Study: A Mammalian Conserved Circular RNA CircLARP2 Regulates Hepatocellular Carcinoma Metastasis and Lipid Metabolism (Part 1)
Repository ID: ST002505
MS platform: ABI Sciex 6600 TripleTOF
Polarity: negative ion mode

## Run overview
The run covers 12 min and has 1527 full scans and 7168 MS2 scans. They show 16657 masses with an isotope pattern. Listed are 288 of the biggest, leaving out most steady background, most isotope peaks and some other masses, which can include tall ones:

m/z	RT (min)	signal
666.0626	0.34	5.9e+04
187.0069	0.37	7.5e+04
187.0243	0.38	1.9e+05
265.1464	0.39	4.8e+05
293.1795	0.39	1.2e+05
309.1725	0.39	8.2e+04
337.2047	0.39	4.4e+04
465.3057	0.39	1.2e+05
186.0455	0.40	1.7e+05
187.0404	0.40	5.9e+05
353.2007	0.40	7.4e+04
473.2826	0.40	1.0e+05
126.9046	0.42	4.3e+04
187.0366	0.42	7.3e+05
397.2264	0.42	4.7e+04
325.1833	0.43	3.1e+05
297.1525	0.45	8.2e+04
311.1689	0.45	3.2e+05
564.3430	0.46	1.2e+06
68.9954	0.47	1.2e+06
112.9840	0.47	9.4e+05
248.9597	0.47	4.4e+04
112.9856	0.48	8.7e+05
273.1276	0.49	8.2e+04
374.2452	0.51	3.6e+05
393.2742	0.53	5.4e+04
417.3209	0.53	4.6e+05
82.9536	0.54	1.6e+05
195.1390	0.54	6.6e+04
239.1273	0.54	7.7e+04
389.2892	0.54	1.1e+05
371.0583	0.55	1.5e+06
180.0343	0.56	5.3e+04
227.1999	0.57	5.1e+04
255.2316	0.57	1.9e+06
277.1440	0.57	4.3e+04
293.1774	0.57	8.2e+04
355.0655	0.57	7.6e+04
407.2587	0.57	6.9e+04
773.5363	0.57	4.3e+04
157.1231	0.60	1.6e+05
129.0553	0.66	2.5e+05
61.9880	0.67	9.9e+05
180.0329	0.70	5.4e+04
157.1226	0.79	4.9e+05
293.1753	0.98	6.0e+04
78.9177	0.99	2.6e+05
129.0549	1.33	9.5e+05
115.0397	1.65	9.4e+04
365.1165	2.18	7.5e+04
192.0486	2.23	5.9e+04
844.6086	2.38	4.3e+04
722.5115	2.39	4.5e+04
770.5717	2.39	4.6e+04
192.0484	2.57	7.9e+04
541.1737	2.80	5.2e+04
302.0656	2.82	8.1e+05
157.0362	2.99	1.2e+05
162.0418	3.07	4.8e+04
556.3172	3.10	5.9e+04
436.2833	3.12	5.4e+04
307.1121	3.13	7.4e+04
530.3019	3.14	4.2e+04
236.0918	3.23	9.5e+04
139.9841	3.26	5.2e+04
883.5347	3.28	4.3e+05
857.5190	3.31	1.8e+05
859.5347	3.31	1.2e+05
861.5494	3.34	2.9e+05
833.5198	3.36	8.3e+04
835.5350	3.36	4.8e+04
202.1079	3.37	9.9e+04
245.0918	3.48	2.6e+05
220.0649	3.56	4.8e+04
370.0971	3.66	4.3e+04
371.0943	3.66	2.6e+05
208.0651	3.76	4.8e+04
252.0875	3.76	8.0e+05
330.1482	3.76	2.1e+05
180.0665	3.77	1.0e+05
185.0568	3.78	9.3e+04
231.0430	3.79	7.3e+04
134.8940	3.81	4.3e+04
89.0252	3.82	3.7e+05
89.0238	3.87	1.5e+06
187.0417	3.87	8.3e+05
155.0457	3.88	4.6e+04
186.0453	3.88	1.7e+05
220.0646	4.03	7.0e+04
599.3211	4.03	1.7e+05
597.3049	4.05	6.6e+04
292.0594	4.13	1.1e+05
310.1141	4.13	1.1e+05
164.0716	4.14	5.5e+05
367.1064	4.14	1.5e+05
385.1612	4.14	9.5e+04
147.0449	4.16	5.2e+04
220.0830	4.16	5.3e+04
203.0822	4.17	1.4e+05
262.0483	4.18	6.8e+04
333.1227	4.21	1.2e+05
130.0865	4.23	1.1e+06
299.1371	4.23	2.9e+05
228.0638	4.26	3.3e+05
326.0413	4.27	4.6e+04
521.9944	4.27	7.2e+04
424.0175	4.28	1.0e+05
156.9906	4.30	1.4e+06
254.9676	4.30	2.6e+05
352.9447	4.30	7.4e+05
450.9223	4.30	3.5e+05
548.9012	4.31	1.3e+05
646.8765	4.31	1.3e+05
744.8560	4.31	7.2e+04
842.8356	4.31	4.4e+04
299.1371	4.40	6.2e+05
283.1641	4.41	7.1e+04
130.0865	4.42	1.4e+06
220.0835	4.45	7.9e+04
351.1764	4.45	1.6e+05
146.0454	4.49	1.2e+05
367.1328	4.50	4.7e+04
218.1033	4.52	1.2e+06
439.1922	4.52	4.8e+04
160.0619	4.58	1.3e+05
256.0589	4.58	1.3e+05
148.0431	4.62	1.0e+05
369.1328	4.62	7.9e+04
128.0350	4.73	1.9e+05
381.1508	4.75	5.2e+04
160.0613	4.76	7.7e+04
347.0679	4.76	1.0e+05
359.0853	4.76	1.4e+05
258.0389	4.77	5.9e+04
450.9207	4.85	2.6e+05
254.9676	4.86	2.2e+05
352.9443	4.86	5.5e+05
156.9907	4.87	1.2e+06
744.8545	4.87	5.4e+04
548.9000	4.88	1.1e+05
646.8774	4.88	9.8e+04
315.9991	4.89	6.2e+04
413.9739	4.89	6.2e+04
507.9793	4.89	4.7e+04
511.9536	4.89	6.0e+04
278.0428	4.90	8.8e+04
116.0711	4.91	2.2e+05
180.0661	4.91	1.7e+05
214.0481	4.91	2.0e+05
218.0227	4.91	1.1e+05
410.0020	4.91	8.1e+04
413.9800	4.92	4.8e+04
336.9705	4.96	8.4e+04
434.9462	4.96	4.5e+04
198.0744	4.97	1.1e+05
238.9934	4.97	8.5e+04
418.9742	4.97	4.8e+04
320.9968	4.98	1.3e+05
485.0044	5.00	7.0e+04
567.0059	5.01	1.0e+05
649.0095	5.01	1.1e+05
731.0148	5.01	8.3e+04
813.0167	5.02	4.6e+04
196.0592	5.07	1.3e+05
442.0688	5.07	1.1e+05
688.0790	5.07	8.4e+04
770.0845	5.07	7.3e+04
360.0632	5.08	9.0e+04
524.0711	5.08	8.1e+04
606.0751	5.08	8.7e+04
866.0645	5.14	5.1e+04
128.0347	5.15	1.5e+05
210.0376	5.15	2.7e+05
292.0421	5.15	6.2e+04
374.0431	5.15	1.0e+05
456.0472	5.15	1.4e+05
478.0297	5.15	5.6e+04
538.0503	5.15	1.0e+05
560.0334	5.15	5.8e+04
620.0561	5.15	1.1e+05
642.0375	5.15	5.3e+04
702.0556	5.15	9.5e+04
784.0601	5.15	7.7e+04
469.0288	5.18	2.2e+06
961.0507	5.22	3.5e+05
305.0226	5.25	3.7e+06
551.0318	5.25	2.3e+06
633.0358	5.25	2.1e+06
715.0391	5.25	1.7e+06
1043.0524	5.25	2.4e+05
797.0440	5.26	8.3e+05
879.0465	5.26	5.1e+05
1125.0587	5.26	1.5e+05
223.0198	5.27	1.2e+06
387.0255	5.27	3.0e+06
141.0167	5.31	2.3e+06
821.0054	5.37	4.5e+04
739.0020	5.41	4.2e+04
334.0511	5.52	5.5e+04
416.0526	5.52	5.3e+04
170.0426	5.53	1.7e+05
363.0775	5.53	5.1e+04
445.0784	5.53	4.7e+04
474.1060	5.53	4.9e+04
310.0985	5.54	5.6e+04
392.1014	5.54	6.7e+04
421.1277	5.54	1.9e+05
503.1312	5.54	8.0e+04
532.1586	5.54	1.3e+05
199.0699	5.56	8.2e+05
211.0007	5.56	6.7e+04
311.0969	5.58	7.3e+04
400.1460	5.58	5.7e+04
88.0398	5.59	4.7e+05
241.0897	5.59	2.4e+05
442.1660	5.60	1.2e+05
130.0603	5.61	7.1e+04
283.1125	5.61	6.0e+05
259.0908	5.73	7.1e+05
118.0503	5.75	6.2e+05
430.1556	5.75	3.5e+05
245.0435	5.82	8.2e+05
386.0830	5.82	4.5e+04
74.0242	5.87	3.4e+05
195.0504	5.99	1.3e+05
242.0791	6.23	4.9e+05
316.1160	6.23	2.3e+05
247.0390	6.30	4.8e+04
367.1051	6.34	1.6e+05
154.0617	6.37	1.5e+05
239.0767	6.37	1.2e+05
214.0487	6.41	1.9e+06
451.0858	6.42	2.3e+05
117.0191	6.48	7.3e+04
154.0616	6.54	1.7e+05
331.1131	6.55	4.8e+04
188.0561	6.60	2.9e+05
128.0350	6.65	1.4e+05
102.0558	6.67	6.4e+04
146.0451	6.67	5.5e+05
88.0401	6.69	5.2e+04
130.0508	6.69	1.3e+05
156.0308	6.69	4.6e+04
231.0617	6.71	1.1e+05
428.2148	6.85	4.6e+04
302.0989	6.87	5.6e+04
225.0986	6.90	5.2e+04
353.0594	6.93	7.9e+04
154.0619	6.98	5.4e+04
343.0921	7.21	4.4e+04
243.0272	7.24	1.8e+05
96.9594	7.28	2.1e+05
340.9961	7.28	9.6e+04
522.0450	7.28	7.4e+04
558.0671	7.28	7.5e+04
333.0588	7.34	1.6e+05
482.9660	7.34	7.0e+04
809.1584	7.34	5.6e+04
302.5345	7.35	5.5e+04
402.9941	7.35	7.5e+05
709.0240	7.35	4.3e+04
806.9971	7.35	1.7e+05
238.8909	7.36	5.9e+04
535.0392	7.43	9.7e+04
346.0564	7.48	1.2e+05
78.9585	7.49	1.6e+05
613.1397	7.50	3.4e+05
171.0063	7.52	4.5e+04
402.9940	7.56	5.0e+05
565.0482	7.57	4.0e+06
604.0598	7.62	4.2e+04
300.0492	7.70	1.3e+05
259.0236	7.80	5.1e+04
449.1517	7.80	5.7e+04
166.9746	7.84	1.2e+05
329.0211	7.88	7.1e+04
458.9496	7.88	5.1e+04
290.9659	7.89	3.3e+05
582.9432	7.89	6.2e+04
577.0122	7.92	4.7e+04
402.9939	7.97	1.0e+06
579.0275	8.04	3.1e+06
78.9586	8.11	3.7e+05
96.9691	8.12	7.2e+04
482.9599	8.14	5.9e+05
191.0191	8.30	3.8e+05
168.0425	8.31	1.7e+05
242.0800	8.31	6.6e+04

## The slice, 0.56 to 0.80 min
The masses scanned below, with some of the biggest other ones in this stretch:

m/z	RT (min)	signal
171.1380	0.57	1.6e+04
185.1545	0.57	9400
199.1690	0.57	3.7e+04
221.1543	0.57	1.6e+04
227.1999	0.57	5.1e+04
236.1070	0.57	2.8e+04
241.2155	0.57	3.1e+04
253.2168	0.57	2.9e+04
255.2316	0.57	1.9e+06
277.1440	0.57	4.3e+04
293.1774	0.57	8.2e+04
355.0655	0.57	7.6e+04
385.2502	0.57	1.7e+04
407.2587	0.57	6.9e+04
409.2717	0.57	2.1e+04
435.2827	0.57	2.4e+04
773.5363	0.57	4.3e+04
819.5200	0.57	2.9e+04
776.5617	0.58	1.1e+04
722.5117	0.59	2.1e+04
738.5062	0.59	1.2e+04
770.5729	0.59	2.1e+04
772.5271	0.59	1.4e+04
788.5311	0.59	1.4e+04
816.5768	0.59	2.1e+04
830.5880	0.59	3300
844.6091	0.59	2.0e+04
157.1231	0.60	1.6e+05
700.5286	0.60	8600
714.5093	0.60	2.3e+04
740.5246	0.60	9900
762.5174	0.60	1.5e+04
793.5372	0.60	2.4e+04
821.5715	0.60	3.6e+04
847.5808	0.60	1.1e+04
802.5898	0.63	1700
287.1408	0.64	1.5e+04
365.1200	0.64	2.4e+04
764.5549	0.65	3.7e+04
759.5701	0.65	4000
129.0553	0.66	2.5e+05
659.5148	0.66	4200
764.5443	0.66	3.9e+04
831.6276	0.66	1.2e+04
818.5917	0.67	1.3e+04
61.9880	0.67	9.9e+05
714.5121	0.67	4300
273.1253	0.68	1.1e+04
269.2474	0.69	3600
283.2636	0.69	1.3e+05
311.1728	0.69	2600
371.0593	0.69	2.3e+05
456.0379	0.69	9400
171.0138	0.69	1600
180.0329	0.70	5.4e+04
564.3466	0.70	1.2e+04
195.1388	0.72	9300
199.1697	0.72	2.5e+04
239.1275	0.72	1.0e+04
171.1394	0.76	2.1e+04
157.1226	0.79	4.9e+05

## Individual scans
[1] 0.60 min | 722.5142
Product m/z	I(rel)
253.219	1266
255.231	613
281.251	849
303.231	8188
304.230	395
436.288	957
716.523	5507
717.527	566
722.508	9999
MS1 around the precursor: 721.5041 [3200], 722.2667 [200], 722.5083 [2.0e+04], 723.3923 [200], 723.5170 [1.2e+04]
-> Assigned ions: 304.230 C19H30NO2-, 303.231 C20H31O2-, 255.231 C16H31O2-, 253.219 C16H29O2-. Ion C41H73NO7P-, likely [M-H]- of C41H74NO7P; structure open.

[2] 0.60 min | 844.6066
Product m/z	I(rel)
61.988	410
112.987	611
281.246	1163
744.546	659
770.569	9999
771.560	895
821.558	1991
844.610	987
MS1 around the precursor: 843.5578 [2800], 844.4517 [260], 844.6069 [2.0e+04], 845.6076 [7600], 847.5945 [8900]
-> Likely the lipid PC 36:2 (C44H84NO8P, [M+CH3COO]-).

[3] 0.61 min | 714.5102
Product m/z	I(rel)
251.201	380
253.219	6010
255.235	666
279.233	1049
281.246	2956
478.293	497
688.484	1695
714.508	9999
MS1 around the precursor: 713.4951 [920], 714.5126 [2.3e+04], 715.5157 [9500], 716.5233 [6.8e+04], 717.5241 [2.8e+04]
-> Assigned ions: 281.246 C18H33O2-, 253.219 C16H29O2-. Ion formula C39H73NO8P-; adduct and structure open. Class: Glycerophospholipids.

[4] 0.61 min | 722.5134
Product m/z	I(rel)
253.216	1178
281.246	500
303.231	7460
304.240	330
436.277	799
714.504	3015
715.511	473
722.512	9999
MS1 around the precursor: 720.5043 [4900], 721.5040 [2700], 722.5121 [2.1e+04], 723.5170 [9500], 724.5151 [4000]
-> Ion C41H73NO7P-, likely [M-H]- of C41H74NO7P; structure open.

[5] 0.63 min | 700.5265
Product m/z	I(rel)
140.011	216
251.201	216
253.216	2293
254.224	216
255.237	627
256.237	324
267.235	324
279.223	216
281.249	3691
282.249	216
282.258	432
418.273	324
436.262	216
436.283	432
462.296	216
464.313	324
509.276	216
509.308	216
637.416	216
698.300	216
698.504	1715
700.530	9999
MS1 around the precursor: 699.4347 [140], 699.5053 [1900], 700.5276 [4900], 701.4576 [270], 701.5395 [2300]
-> Tentatively the lipid PE O-34:2 (C39H76NO7P, [M-H]-). This scan alone may not settle the call.

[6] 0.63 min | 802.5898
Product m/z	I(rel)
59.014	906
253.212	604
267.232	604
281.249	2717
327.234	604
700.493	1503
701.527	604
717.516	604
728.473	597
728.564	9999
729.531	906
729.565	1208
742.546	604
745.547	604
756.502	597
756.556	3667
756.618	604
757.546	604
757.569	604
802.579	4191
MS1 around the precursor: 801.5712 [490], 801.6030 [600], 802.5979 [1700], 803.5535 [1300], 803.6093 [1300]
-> Low-mass fragments fit 59.014 C2H3O2-. Formula: undetermined. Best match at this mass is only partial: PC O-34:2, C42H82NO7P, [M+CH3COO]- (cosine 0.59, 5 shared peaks).

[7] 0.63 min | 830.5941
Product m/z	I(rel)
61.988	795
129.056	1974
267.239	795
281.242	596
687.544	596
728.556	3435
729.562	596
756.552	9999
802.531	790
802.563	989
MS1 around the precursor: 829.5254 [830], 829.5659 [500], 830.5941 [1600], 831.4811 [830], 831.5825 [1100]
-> Appears at about the same time as scan 2, and together they fit one molecule, C44H84NO8P, as [M+CH3COO]- there and [M+HCOO]- here. So this ion is probably C45H85NO10P-.

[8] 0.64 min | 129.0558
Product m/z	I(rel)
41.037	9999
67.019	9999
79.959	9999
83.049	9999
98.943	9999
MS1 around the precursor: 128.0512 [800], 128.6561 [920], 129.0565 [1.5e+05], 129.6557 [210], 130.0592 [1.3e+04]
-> Assigned ions: 83.049 C5H7O-, 67.019 C4H3O-. Ion formula C6H9O3-; adduct and structure open. Some main peaks are unassigned, so the spectrum may be mixed.

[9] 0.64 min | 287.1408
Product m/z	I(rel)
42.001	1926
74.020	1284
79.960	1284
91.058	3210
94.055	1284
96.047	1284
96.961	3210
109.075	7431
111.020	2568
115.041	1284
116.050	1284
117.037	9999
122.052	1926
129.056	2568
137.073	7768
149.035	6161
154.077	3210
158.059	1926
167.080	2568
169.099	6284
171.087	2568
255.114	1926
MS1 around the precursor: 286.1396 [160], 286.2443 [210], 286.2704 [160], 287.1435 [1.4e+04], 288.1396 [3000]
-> Mass differences fit CH4O to 255.114. Fragments: 169.099 C8H13N2O2-, 149.035 C7H5N2O2-. Ion formula probably C16H19N2O3-.

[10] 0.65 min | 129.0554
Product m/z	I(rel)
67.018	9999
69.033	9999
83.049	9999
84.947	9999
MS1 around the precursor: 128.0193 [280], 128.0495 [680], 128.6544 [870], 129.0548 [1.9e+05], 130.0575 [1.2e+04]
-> Mass differences fit CH2O2 to 83.049, C2H4O2 to 69.033. Ion formula C6H9O3-; adduct and structure open. This scan alone may not settle the call.

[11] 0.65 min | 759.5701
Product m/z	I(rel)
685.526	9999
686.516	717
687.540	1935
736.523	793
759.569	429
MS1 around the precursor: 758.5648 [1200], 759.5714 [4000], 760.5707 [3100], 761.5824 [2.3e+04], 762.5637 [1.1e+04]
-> Peaks explained: 687.540 C38H76N2O6P-, 686.516 C38H73NO7P-, 685.526 C38H74N2O6P-. Ion C41H80N2O8P-, likely [M+CH3COO]- of C39H77N2O6P; structure open. Class: Sphingolipids.

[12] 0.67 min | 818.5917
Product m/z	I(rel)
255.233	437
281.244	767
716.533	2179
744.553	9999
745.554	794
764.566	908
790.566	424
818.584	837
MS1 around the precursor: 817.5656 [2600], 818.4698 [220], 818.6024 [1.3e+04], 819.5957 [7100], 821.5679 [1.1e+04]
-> Assigned ions: 790.566 C42H81NO10P-, 744.553 C41H79NO8P-, 255.233 C16H31O2-. Ion C44H85NO10P-, likely [M+CH3COO]- of C42H82NO8P; structure open.

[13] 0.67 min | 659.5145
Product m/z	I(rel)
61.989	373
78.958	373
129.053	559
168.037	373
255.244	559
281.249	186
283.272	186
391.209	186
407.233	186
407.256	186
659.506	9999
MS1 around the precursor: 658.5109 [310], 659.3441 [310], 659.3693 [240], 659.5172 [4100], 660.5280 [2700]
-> Ion formula probably C36H72N2O6P-. This scan alone may not settle the call.

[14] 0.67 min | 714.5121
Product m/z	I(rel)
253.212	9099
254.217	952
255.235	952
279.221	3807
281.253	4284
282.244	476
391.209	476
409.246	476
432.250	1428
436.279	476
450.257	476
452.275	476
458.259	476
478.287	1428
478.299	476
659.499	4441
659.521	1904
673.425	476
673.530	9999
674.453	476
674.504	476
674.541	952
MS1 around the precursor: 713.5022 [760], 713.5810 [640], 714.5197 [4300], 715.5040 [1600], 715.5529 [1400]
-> Ion formula probably C39H73NO8P-.

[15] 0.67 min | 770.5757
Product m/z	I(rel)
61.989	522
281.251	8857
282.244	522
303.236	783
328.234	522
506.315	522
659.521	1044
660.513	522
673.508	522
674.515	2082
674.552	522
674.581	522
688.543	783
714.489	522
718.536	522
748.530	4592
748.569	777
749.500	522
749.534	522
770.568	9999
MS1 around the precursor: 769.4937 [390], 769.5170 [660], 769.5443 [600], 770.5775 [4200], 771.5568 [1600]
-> Comes out with scan 2, whose fragments include this mass, so it may be a piece broken off in the ion source. From this scan alone: Ion formula probably C43H81NO8P-. This scan alone may not settle the call.

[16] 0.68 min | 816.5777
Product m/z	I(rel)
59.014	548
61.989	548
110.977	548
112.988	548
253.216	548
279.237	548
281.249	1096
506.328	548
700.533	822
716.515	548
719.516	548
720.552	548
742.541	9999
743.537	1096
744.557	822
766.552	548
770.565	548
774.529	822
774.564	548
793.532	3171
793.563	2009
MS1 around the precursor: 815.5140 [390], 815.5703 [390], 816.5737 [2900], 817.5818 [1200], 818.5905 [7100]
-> Ion formula C44H83NO10P-; adduct and structure open. Class: Glycerophospholipids.

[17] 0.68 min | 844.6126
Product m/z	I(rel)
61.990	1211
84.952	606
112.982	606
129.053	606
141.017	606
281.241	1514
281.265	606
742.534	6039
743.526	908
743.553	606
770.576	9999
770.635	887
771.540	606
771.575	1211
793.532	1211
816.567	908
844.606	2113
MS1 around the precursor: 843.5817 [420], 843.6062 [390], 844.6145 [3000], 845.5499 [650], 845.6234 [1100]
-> Ion formula probably C46H87NO10P-.

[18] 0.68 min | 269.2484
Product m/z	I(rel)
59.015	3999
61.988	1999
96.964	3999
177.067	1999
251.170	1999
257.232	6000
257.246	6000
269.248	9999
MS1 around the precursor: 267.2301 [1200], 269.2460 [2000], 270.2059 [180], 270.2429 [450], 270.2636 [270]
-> Ion formula C17H33O2-; adduct and structure open. This scan alone may not settle the call. Some main peaks are unassigned, so the spectrum may be mixed.

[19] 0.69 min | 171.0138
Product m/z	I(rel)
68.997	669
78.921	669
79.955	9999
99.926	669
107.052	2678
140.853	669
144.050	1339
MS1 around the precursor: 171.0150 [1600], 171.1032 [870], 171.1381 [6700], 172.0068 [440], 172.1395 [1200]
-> Reads as inorganic or metal-containing ion. The spectrum may be mixed.

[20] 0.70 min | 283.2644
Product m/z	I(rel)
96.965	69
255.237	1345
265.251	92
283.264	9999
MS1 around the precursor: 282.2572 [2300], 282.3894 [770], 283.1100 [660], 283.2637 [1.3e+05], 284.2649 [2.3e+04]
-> Ion formula C18H35O2-; adduct and structure open. This scan alone may not settle the call.

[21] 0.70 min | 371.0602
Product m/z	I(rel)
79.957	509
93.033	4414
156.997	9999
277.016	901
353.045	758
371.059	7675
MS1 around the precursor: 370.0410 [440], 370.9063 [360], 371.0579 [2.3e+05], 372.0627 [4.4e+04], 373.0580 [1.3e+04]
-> Fragments: 353.045 C19H13O5S-, 156.997 C6H5O3S-, 93.033 C6H5O-. Tentatively 2-[hydroxy-bis(4-hydroxyphenyl)methyl]benzenesulfonic acid, O=S(=O)(O)c1ccccc1C(O)(c1ccc(O)cc1)c1ccc(O)cc1 (C19H16O6S, [M-H]-).
Ranked candidates for C19H16O6S [M-H]-:
2-[hydroxy-bis(4-hydroxyphenyl)methyl]benzenesulfonic acid, O=S(=O)(O)c1ccccc1C(O)(c1ccc(O)cc1)c1ccc(O)cc1: 59%
not listed: 41%

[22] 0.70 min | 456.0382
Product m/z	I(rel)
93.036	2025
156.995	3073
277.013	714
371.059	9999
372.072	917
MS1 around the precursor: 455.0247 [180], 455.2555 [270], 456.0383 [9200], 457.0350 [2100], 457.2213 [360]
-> Formula: undetermined. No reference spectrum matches.

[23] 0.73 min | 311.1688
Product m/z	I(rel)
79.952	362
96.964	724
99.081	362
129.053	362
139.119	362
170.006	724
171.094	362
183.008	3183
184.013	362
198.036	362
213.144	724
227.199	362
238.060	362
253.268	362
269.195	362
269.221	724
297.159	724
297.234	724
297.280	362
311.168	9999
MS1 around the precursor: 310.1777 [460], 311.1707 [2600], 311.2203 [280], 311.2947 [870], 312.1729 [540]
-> Ion C17H27O3S-, likely [M-H]- of C17H28O3S; structure open.

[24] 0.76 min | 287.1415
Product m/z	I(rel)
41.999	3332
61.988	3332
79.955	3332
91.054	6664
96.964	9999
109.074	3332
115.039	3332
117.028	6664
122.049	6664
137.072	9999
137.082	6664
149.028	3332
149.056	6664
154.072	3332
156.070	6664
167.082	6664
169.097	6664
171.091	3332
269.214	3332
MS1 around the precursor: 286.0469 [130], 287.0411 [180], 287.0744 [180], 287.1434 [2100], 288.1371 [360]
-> Ion formula probably C16H19N2O3-. This scan alone may not settle the call.

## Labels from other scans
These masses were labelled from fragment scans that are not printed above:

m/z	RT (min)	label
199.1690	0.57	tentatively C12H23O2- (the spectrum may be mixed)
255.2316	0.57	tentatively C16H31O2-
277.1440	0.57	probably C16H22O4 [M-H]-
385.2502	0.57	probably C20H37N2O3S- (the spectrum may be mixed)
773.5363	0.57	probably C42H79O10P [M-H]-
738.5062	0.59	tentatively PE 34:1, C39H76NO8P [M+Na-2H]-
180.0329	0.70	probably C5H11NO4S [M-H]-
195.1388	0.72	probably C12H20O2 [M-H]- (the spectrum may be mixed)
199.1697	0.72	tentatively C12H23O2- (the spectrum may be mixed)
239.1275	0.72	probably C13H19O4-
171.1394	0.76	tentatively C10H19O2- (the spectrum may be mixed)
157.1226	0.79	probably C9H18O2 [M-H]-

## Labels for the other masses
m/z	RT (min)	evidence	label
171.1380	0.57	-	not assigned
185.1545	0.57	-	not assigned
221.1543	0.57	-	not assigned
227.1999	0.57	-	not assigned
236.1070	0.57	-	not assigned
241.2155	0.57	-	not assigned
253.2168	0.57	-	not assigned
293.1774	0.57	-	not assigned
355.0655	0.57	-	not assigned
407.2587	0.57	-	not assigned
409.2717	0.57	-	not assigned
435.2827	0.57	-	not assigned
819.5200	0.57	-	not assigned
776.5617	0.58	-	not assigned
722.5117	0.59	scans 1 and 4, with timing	probably C41H74NO7P [M-H]-, though it may just be [M+Na-2H]- of the molecule that gives 700.5286 (tentatively PE O-34:2)
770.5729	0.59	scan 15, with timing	C43H81NO8P-, probably an in-source fragment of the molecule that gives 844.6091 (likely PC 36:2)
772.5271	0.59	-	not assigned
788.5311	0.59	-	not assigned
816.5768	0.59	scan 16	C44H83NO10P-
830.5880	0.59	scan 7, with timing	probably [M+HCOO]- of the molecule that gives 844.6091 (likely PC 36:2)
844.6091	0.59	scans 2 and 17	likely PC 36:2, C44H84NO8P [M+CH3COO]-
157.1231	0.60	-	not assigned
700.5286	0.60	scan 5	tentatively PE O-34:2, C39H76NO7P [M-H]-
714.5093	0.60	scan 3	C39H73NO8P-
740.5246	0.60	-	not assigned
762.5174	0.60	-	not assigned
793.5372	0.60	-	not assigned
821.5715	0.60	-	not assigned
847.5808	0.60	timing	probably [M+NO3]- of the molecule that gives 844.6091 (likely PC 36:2)
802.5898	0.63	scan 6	not assigned
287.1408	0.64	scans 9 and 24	tentatively C16H19N2O3-
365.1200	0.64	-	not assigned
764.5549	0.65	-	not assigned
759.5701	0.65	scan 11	probably C39H77N2O6P [M+CH3COO]-
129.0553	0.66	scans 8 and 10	probably C6H9O3- (the spectrum may be mixed)
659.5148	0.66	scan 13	tentatively C36H72N2O6P-
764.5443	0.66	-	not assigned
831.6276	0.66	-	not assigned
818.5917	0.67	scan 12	probably C42H82NO8P [M+CH3COO]-
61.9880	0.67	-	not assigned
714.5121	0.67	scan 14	tentatively C39H73NO8P-
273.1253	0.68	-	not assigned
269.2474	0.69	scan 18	probably C17H33O2- (the spectrum may be mixed)
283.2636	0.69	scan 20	probably C18H35O2-
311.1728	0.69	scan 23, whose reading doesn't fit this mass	not assigned
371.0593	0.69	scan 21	tentatively 2-[hydroxy-bis(4-hydroxyphenyl)methyl]benzenesulfonic acid, C19H16O6S [M-H]-, usually a lab contaminant
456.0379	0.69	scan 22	not assigned
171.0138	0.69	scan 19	probably an inorganic or metal-containing ion
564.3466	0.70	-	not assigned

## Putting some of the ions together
- At 0.59 min, 4 masses probably come from one molecule, likely PC 36:2 (C44H84NO8P): 844.6091 [M+CH3COO]-, 830.5880 [M+HCOO]-, 847.5808 [M+NO3]- and 770.5729 fragment.